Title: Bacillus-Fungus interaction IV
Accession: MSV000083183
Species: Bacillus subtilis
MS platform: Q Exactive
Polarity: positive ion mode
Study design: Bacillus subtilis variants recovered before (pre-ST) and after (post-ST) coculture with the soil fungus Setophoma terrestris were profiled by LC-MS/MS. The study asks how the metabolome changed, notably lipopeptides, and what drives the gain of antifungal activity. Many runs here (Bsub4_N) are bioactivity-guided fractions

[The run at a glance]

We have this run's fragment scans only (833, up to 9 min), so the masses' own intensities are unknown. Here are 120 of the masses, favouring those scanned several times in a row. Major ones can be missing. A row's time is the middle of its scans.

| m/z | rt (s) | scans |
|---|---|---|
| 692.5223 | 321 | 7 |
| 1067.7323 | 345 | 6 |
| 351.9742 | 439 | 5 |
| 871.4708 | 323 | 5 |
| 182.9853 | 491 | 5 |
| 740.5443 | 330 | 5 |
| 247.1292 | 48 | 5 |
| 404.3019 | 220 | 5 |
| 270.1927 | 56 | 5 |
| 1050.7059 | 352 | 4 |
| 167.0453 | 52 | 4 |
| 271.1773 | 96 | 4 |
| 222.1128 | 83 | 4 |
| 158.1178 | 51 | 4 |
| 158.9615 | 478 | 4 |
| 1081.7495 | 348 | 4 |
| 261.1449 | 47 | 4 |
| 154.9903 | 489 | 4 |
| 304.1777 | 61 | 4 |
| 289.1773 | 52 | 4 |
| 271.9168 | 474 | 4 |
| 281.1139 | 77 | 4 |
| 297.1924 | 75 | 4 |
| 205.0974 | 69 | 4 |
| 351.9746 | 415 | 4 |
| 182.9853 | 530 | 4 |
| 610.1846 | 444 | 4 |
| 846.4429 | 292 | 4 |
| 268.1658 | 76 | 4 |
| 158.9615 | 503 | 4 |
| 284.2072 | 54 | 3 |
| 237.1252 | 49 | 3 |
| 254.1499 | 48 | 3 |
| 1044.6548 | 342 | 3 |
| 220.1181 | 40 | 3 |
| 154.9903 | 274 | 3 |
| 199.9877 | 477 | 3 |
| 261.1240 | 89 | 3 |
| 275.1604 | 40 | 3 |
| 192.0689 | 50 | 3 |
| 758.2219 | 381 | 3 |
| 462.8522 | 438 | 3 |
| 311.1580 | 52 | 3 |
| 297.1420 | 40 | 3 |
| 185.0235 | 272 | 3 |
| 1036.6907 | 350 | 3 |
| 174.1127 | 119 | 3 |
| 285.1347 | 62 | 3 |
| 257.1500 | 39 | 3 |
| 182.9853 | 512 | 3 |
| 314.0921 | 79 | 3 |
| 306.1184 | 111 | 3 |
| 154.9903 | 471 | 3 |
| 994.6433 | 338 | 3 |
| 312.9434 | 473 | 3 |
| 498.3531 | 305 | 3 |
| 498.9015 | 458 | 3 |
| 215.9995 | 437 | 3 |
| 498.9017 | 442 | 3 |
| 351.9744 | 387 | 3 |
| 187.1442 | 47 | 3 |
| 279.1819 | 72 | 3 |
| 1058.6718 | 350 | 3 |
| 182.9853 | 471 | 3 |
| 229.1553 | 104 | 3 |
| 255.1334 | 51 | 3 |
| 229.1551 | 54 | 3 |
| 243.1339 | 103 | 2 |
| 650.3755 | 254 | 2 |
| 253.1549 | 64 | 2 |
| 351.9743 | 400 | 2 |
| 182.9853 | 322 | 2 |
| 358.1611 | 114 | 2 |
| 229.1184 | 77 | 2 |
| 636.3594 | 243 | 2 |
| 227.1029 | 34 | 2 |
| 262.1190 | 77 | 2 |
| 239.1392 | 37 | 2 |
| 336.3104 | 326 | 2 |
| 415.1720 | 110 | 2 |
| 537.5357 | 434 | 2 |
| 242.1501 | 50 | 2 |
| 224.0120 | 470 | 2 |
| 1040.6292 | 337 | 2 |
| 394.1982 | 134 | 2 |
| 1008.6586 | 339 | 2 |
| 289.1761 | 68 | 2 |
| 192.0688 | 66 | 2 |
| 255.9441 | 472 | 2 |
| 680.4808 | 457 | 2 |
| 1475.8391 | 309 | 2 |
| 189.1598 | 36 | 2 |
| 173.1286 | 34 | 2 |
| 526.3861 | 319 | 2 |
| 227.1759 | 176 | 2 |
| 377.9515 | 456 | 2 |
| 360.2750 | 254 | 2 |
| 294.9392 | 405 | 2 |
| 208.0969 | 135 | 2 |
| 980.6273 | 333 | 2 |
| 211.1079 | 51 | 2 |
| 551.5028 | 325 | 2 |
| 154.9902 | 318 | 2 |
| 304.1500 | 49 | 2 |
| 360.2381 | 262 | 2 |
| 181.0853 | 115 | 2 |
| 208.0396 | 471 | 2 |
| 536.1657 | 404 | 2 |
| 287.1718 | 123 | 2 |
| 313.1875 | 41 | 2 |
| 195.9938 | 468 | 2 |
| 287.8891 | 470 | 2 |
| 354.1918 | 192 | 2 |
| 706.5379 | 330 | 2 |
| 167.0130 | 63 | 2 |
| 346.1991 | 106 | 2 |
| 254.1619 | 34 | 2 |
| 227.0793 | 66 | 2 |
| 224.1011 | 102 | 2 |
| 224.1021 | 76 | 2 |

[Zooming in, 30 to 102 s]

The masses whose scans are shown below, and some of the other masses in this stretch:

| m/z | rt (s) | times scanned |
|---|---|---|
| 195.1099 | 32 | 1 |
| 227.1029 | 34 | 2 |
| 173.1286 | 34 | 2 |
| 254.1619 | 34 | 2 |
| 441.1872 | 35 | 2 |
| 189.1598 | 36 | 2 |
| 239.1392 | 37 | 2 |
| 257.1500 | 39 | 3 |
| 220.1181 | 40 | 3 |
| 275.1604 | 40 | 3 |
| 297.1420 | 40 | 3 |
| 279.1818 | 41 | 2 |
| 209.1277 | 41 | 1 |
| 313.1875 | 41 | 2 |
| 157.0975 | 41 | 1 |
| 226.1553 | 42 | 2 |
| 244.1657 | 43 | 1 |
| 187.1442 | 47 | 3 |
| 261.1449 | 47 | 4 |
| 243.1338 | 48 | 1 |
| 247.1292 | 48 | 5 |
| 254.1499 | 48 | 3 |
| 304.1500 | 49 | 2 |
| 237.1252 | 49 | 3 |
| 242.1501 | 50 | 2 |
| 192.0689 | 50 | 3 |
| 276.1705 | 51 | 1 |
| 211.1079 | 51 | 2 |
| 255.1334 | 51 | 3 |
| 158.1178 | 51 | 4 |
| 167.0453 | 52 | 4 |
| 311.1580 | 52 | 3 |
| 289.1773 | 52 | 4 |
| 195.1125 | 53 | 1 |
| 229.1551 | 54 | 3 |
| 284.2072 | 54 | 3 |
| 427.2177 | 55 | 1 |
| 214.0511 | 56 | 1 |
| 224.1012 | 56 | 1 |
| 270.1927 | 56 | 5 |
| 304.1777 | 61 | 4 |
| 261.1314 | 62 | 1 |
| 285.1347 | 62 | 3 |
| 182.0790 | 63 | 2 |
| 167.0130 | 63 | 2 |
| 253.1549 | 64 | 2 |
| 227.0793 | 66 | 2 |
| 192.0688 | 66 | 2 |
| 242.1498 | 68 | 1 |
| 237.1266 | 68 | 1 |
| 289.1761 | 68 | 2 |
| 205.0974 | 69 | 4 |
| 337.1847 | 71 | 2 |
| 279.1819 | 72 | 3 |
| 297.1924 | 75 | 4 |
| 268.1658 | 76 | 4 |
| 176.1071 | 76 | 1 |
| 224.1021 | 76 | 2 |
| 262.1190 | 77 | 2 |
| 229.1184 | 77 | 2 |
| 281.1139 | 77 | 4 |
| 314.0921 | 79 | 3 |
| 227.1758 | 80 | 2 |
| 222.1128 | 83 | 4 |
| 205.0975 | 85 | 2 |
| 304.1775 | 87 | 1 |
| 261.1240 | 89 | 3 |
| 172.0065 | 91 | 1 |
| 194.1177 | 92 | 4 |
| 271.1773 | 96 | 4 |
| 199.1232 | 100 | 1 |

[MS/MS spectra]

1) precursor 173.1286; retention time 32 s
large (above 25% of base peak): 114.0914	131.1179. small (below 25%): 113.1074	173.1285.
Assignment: Likely N-(4-acetamidobutyl)acetamide, CC(=O)NCCCCNC(C)=O (C8H16N2O2, [M+H]+). Estimated probability 0.78.
Candidates for C8H16N2O2 [M+H]+, with the chance of each: N-(4-acetamidobutyl)acetamide, CC(=O)NCCCCNC(C)=O (0.78); other (0.22)
Fragment ions: 113.1074: C6H13N2+; 114.0914: C6H12NO+ (piece *CCCCNC(C)=O); 131.1179: C6H15N2O+; 173.1285: precursor

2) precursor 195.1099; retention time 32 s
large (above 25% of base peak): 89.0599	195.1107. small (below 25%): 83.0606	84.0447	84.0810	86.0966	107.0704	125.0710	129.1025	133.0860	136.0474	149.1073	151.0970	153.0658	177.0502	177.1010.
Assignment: Comes out with scan 1, and together they fit one molecule, C8H16N2O2, as [M+H]+ there and [M+Na]+ here. [M+Na]+ of C8H16N2O2; best candidate, uncertain: N-(4-acetamidobutyl)acetamide, CC(=O)NCCCCNC(C)=O. Another ion of the same compound would help confirm this. Estimated probability 0.61.
Fragment ions: 83.0606: C4H7N2+; 84.0447: C4H6NO+; 125.0710: C6H9N2O+; 195.1107: precursor

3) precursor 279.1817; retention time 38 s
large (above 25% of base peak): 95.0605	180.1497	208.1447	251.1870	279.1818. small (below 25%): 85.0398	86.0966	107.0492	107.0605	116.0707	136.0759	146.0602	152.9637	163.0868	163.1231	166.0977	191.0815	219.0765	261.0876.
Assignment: Losses from the precursor: CO to 251.1870. Tentative formulas, best first: C14H23N4O2+, score 0.85. The first would be C14H22N4O2 as [M+H]+. Assuming C14H23N4O2+: assigned ions: 251.1870 C13H23N4O+, 208.1447 C11H18N3O+, 191.0815 C10H11N2O2+, 180.1497 C10H18N3+, 166.0977 C8H12N3O+, 146.0602 C9H8NO+, 136.0759 C8H10NO+, 116.0707 C5H10NO2+, 107.0492 C7H7O+, 95.0605 C5H7N2+, 85.0398 C3H5N2O+. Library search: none.

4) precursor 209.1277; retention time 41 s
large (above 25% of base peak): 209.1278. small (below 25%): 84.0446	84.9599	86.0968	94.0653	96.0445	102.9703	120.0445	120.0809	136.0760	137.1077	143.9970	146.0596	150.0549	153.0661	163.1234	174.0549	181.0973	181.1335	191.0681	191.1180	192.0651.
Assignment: Best ion formula, uncertain: C9H18N2NaO2+. Another ion of the same compound would help confirm this.

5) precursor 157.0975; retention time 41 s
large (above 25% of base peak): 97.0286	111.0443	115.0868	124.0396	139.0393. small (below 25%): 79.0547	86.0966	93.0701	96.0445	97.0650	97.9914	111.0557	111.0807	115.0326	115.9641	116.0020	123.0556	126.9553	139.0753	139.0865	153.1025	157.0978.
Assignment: C7H13N2O2+; most likely C7H12N2O2 as [M+H]+. No structure assigned. Estimated probability 0.70.
Fragment ions: 79.0547: C6H7+; 86.0966: C5H12N+; 96.0445: C5H6NO+; 97.0286: C5H5O2+; 97.0650: C6H9O+; 111.0443: C6H7O2+; 111.0557: C5H7N2O+; 115.0868: C5H11N2O+; 123.0556: C6H7N2O+; 139.0865: C7H11N2O+; 157.0978: precursor

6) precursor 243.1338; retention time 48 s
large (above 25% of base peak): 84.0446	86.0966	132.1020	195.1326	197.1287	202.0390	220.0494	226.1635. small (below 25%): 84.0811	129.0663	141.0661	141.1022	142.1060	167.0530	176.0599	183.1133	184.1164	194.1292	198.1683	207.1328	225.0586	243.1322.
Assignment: C11H19N2O4+; most likely C11H18N2O4 as [M+H]+. No structure assigned. Estimated probability 0.84. Class: Carboxylic acids and derivatives.
Candidates for C11H18N2O4 [M+H]+, with the chance of each: Pyroglutamylleucine, CC(C)CC(NC(=O)C1CCC(=O)N1)C(=O)O (0.14); PyroglutamylIsoleucine, CCC(C)C(NC(=O)C1CCC(=O)N1)C(=O)O (0.07); other (0.79)
Fragment ions: 84.0446: C4H6NO+; 84.0811: C5H10N+; 86.0966: C5H12N+; 129.0663: C5H9N2O2+; 132.1020: C6H14NO2+; 141.0661: C6H9N2O2+; 141.1022: C7H13N2O+; 183.1133: C9H15N2O2+; 197.1287: C10H17N2O2+; 243.1322: precursor

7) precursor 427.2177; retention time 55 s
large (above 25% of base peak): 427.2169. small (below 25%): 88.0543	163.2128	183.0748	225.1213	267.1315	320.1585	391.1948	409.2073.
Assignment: Losses from the precursor: H2O to 409.2073, 2 H2O to 391.1948. Tentative formulas, best first: C17H32N4NaO7+, score 0.23. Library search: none.

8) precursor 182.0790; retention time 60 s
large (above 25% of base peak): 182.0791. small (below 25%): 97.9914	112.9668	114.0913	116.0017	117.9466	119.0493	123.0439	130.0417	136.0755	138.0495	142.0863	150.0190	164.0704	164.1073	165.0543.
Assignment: C7H13NNaO3+; most likely C7H13NO3 as [M+Na]+. No structure assigned.

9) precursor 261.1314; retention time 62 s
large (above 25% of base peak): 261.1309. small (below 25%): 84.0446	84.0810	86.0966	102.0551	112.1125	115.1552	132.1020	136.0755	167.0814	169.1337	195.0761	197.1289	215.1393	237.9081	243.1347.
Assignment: Low-mass fragments fit 112.1125 C7H14N+, 102.0551 C4H8NO2+, 86.0966 C5H12N+, 84.0810 C5H10N+, 84.0446 C4H6NO+. Often a marker: 86.0966 (leucine or isoleucine immonium), 84.0446 (glutamate or glutamine fragment); isomers are possible. No confident formula. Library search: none.

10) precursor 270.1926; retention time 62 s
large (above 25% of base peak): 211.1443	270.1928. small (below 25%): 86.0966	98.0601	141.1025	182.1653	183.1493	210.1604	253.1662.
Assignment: Tentatively cyclo(L-Leu-Arg), CC(C)CC1NC(=O)C(CCCNC(=N)N)NC1=O or a related isomer (C12H23N5O2, [M+H]+). Estimated probability 0.51. Class: Carboxylic acids and derivatives.
Candidates for C12H23N5O2 [M+H]+, with the chance of each: cyclo(L-Leu-Arg), CC(C)CC1NC(=O)C(CCCNC(=N)N)NC1=O (0.36); CCC(C)C1NC(=O)C(CCCNC(=N)N)NC1=O (in silico) (0.08); other (0.56)
Fragment ions: 98.0601: C5H8NO+; 183.1493: C10H19N2O+; 211.1443: C11H19N2O2+; 253.1662: C12H21N4O2+; 270.1928: precursor

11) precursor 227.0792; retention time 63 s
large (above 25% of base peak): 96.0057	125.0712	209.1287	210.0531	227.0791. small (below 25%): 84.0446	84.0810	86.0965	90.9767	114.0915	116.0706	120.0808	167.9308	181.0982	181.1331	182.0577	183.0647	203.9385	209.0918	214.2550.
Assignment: Composition C11H12N2NaO2+; not identified further. Estimated probability 0.97. Class: Indoles and derivatives.
Fragment ions: 84.0446: C4H6NO+; 84.0810: C5H10N+; 96.0057: C2H3NNaO2+; 116.0706: C5H10NO2+; 120.0808: C8H10N+; 125.0712: C6H9N2O+; 182.0577: C10H9NNaO+; 210.0531: C11H9NNaO2+; 227.0791: precursor

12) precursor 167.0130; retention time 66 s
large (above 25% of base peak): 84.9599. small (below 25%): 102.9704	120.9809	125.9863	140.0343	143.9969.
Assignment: Reads as calcium adduct ion (CaC5H7N2O2+). Estimated probability 0.86.

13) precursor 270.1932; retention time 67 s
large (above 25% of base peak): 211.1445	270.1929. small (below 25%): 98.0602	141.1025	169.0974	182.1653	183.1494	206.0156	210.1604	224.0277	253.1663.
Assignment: Tentatively cyclo(L-Leu-Arg), CC(C)CC1NC(=O)C(CCCNC(=N)N)NC1=O or a related isomer (C12H23N5O2, [M+H]+). Estimated probability 0.51. Class: Carboxylic acids and derivatives.
Candidates for C12H23N5O2 [M+H]+, with the chance of each: cyclo(L-Leu-Arg), CC(C)CC1NC(=O)C(CCCNC(=N)N)NC1=O (0.36); CCC(C)C1NC(=O)C(CCCNC(=N)N)NC1=O (in silico) (0.08); other (0.56)
Fragment ions: 98.0602: C5H8NO+; 182.1653: C10H20N3+; 183.1494: C10H19N2O+; 210.1604: C11H20N3O+; 211.1445: C11H19N2O2+; 253.1663: C12H21N4O2+; 270.1929: precursor

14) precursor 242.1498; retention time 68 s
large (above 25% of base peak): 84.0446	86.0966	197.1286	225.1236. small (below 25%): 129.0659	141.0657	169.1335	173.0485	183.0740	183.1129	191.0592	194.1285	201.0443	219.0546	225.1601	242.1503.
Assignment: Tentatively CC(C)CC1NC(=O)C(CCC(N)=O)NC1=O or a related isomer (C11H19N3O3, [M+H]+). Estimated probability 0.63.
Fragment ions: 84.0446: C4H6NO+; 86.0966: C5H12N+; 129.0659: C5H9N2O2+; 141.0657: C6H9N2O2+; 197.1286: C10H17N2O2+; 225.1236: C11H17N2O3+; 242.1503: precursor

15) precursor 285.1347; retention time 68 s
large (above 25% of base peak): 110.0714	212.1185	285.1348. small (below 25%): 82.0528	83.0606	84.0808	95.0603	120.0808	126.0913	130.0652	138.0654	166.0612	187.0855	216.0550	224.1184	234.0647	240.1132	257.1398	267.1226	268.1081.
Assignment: [M+H]+ of C15H16N4O2; probably CYCLO(-HIS-PHE), O=C1NC(Cc2cnc[nH]2)C(=O)NC1Cc1ccccc1 or a near isomer. Estimated probability 0.71. Class: Carboxylic acids and derivatives.
Fragment ions: 83.0606: C4H7N2+; 110.0714: C5H8N3+; 120.0808: C8H10N+; 166.0612: C7H8N3O2+; 212.1185: C13H14N3+; 240.1132: C14H14N3O+; 257.1398: C14H17N4O+; 268.1081: C15H14N3O2+; 285.1348: precursor

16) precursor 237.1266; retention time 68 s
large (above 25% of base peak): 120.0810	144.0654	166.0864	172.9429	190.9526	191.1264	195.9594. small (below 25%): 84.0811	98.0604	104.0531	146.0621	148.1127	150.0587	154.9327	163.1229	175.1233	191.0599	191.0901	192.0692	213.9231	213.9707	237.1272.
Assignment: Losses from the precursor: C2H7N to 192.0692, C3H9NO2 to 146.0621. Low-mass fragments fit 84.0811 C5H10N+. No confident formula. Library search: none.

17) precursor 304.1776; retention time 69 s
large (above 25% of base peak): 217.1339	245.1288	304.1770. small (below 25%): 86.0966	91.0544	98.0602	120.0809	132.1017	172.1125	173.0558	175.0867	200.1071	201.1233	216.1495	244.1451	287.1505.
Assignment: [M+H]+ of C15H21N5O2; probably N=C(N)NCCCC1NC(=O)C(Cc2ccccc2)NC1=O or a near isomer. Estimated probability 0.74. Class: Carboxylic acids and derivatives.
Fragment ions: 86.0966: C5H12N+; 98.0602: C5H8NO+; 120.0809: C8H10N+; 200.1071: C13H14NO+; 217.1339: C13H17N2O+; 244.1451: C14H18N3O+; 245.1288: C14H17N2O2+; 287.1505: C15H19N4O2+; 304.1770: precursor

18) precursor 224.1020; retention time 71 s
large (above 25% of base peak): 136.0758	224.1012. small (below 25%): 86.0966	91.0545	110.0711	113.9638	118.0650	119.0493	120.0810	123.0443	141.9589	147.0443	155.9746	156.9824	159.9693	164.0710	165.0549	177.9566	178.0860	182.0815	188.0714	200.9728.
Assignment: Low-mass fragments fit 120.0810 C8H10N+, 118.0650 C8H8N+, 91.0545 C7H7+. No confident formula. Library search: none.

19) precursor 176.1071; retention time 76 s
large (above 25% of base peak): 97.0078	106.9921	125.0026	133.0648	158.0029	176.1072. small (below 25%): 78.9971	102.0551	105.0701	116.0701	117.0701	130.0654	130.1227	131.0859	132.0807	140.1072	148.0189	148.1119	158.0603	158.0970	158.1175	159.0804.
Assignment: Composition C11H14NO+; not identified further. Much of the strong signal is not assigned to this ion.

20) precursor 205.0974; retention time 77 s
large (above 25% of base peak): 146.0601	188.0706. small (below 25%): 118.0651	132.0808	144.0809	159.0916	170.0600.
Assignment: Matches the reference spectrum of Tryptophan. Formula C11H12N2O2, ion [M+H]+, structure NC(Cc1c[nH]c2ccccc12)C(=O)O. The spectrum does not separate it from O=C(O)CNCc1c[nH]c2ccccc12. (Indoles and derivatives).
Fragment ions: 118.0651: C8H8N+; 132.0808: C9H10N+; 144.0809: C10H10N+; 146.0601: C9H8NO+; 159.0916: C10H11N2+; 170.0600: C11H8NO+; 188.0706: C11H10NO2+

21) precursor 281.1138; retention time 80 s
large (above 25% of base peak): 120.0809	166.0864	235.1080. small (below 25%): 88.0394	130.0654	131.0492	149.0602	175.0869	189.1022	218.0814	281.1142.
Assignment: [M+H]+ of C13H16N2O5; best candidate, uncertain: beta-aspartyl-phenylalanine, NC(CC(=O)NC(Cc1ccccc1)C(=O)O)C(=O)O. Estimated probability 0.60.
Candidates for C13H16N2O5 [M+H]+, with the chance of each: beta-aspartyl-phenylalanine, NC(CC(=O)NC(Cc1ccccc1)C(=O)O)C(=O)O (0.60); Asp-Phe, NC(CC(=O)O)C(=O)NC(Cc1ccccc1)C(=O)O (0.05); other (0.35)
Fragment ions: 88.0394: C3H6NO2+; 120.0809: C8H10N+; 166.0864: C9H12NO2+; 189.1022: C11H13N2O+; 218.0814: C12H12NO3+; 235.1080: C12H15N2O3+; 281.1142: precursor

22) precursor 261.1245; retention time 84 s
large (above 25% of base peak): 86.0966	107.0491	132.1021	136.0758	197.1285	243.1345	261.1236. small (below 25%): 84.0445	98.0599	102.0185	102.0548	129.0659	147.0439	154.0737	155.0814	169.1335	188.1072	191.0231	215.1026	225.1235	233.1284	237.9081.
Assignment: [M+H]+ of C14H16N2O3; probably cyclo(tyrosyl-prolyl), O=C1NC(Cc2ccc(O)cc2)C(=O)N2CCCC12 or a near isomer. Estimated probability 0.86. Class: Carboxylic acids and derivatives.
Fragment ions: 84.0445: C4H6NO+; 86.0966: C5H12N+; 98.0599: C5H8NO+; 102.0185: C3H4NO3+; 102.0548: C4H8NO2+; 107.0491: C7H7O+; 129.0659: C5H9N2O2+; 136.0758: C8H10NO+; 155.0814: C7H11N2O2+; 233.1284: C13H17N2O2+; 261.1236: precursor

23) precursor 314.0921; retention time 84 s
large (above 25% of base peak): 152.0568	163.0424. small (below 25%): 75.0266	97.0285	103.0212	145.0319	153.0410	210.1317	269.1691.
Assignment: Likely CSCC1OC(n2cnc3c(=O)[nH]c(N)nc32)C(O)C1O (C11H15N5O4S, [M+H]+). Estimated probability 0.75. Class: 5'-deoxyribonucleosides.
Candidates for C11H15N5O4S [M+H]+, with the chance of each: CSCC1OC(n2cnc3c(=O)[nH]c(N)nc32)C(O)C1O (0.75); other (0.25)
Fragment ions: 75.0266: C3H7S+; 97.0285: C5H5O2+; 103.0212: C4H7OS+; 145.0319: C6H9O2S+; 152.0568: C5H6N5O+ protonated guanine; 163.0424: C6H11O3S+ (piece *C1OC(CSC)C(O)C1O)

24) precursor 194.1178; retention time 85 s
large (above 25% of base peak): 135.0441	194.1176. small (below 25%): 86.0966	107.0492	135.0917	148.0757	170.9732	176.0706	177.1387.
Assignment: Composition C11H16NO2+; not identified further. This scan alone may not settle the call. Estimated probability 0.96.
Fragment ions: 107.0492: C7H7O+; 135.0441: C8H7O2+; 194.1176: precursor

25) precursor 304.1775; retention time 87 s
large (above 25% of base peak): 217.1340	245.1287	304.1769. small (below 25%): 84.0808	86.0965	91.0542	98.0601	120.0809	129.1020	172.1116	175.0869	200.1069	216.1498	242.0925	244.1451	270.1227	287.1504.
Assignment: [M+H]+ of C15H21N5O2; probably N=C(N)NCCCC1NC(=O)C(Cc2ccccc2)NC1=O or a near isomer. Estimated probability 0.75. Class: Carboxylic acids and derivatives.
Fragment ions: 86.0965: C5H12N+; 98.0601: C5H8NO+; 120.0809: C8H10N+; 200.1069: C13H14NO+; 217.1340: C13H17N2O+; 244.1451: C14H18N3O+; 245.1287: C14H17N2O2+; 287.1504: C15H19N4O2+; 304.1769: precursor

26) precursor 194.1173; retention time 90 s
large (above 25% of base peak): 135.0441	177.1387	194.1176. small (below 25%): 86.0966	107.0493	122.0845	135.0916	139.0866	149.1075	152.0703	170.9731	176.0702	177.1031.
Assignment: Composition C11H16NO2+; not identified further. This scan alone may not settle the call. Estimated probability 0.98.
Fragment ions: 107.0493: C7H7O+; 135.0441: C8H7O2+; 194.1176: precursor

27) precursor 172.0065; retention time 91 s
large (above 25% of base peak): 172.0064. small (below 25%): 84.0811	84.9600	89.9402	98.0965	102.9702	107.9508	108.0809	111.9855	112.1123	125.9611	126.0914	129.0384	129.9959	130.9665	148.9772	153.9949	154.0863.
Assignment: Likely inorganic or metal-containing ion. Estimated probability 0.80.

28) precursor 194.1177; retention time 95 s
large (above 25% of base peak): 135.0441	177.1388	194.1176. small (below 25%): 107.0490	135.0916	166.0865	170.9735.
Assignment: Composition C11H16NO2+; not identified further. This scan alone may not settle the call. Estimated probability 0.98.
Fragment ions: 107.0490: C7H7O+; 135.0441: C8H7O2+; 166.0865: C9H12NO2+; 194.1176: precursor

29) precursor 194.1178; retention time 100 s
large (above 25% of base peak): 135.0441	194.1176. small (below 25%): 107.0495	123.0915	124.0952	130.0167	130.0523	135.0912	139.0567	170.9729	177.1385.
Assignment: Composition C11H16NO2+; not identified further. This scan alone may not settle the call. Estimated probability 0.97.
Fragment ions: 107.0495: C7H7O+; 135.0441: C8H7O2+; 194.1176: precursor

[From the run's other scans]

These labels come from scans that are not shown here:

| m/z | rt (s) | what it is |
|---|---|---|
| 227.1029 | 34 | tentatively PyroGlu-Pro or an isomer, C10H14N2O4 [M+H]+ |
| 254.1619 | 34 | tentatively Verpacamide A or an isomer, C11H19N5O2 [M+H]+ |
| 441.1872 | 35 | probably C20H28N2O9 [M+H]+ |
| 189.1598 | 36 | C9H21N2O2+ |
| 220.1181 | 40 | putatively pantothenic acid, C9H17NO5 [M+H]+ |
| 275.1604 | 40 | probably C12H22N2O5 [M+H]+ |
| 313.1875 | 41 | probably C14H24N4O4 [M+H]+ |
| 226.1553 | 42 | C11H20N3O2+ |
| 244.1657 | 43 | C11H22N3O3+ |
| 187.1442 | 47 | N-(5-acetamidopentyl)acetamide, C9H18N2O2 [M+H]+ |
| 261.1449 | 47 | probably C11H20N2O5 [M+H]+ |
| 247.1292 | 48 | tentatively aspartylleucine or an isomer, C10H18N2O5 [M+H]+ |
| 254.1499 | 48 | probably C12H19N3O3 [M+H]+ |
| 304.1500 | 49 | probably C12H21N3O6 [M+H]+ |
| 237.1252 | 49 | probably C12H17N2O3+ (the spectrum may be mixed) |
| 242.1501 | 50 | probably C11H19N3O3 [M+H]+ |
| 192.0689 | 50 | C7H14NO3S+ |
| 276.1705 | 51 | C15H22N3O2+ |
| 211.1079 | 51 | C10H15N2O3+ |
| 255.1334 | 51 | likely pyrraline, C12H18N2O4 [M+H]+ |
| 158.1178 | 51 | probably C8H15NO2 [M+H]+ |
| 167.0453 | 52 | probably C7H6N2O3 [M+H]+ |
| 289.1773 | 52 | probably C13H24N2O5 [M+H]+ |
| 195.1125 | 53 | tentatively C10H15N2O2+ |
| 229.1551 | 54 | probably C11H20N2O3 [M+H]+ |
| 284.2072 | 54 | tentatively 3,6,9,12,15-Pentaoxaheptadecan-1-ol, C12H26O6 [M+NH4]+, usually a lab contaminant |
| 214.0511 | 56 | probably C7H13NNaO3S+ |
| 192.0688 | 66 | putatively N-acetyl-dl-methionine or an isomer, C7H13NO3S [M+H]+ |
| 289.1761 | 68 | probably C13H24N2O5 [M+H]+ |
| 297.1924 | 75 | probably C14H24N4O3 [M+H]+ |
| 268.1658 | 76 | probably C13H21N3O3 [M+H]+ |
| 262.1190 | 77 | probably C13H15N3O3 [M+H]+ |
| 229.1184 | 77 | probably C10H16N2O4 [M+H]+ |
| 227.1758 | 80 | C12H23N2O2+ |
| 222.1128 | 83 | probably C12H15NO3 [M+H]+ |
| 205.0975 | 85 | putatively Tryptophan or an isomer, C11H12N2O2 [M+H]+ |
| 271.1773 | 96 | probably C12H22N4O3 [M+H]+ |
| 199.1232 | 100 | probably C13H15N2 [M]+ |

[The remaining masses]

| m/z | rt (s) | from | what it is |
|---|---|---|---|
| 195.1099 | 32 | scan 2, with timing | probably [M+Na]+ of the molecule that gives 173.1286 (likely N-(4-acetamidobutyl)acetamide) |
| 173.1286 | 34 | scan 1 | likely N-(4-acetamidobutyl)acetamide, C8H16N2O2 [M+H]+ |
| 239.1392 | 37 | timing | probably [M+H-2H2O]+ of the molecule that gives 275.1604 (C12H22N2O5) |
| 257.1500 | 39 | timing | probably [M+H-H2O]+ of the molecule that gives 275.1604 (C12H22N2O5) |
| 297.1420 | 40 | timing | probably [M+Na]+ of the molecule that gives 275.1604 (C12H22N2O5) |
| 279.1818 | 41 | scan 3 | unlabelled |
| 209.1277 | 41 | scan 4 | tentatively C9H18N2NaO2+ |
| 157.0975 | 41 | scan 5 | probably C7H12N2O2 [M+H]+ |
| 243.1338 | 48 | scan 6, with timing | probably [M+H-H2O]+ of the molecule that gives 261.1449 (C11H20N2O5) |
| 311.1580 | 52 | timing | probably [M+Na]+ of the molecule that gives 289.1773 (C13H24N2O5) |
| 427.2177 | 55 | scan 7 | unlabelled |
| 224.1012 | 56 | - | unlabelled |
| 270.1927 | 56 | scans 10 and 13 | tentatively cyclo(L-Leu-Arg) or an isomer, C12H23N5O2 [M+H]+ |
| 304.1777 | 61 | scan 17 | likely N=C(N)NCCCC1NC(=O)C(Cc2ccccc2)NC1=O or an isomer, C15H21N5O2 [M+H]+ |
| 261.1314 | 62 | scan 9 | unlabelled |
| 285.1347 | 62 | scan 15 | likely CYCLO(-HIS-PHE) or an isomer, C15H16N4O2 [M+H]+ |
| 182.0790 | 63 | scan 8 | probably C7H13NO3 [M+Na]+ |
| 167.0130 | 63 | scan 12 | probably a calcium adduct ion |
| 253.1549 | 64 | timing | probably [M+H-2H2O]+ of the molecule that gives 289.1761 (C13H24N2O5) |
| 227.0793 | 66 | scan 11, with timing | probably [M+Na]+ of the molecule that gives 205.0974 (putatively Tryptophan or an isomer) |
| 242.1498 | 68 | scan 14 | tentatively CC(C)CC1NC(=O)C(CCC(N)=O)NC1=O or an isomer, C11H19N3O3 [M+H]+ |
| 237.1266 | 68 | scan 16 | unlabelled |
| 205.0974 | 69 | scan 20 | putatively Tryptophan or an isomer, C11H12N2O2 [M+H]+ |
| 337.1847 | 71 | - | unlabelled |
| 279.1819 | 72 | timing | probably [M+H-H2O]+ of the molecule that gives 297.1924 (C14H24N4O3) |
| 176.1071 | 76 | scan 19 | probably C11H14NO+ (the spectrum may be mixed) |
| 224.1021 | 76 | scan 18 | unlabelled |
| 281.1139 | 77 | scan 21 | tentatively beta-aspartyl-phenylalanine, C13H16N2O5 [M+H]+ |
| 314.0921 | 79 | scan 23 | likely CSCC1OC(n2cnc3c(=O)[nH]c(N)nc32)C(O)C1O, C11H15N5O4S [M+H]+ |
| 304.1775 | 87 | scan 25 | likely N=C(N)NCCCC1NC(=O)C(Cc2ccccc2)NC1=O or an isomer, C15H21N5O2 [M+H]+ |
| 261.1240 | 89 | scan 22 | likely cyclo(tyrosyl-prolyl) or an isomer, C14H16N2O3 [M+H]+ |
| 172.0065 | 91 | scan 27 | probably an inorganic or metal-containing ion |
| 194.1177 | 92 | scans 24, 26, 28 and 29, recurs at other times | probably C11H16NO2+ (perhaps background, or a peak's tail) |

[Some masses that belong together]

- At 34 s, 2 masses probably come from one molecule, likely N-(4-acetamidobutyl)acetamide (C8H16N2O2): 173.1286 [M+H]+ and 195.1099 [M+Na]+.
- At 40 s, 4 masses probably come from one molecule, C12H22N2O5: 275.1604 [M+H]+, 297.1420 [M+Na]+, 257.1500 [M+H-H2O]+ and 239.1392 [M+H-2H2O]+.
- At 47 s, 2 masses probably come from one molecule, C11H20N2O5: 261.1449 [M+H]+ and 243.1338 [M+H-H2O]+.
- At 52 s, 2 masses probably come from one molecule, C13H24N2O5: 289.1773 [M+H]+ and 311.1580 [M+Na]+.
- At 68 s, 2 masses probably come from one molecule, C13H24N2O5: 289.1761 [M+H]+ and 253.1549 [M+H-2H2O]+.
- At 69 s, 2 masses probably come from one molecule, putatively Tryptophan or an isomer (C11H12N2O2): 205.0974 [M+H]+ and 227.0793 [M+Na]+.
- At 75 s, 2 masses probably come from one molecule, C14H24N4O3: 297.1924 [M+H]+ and 279.1819 [M+H-H2O]+.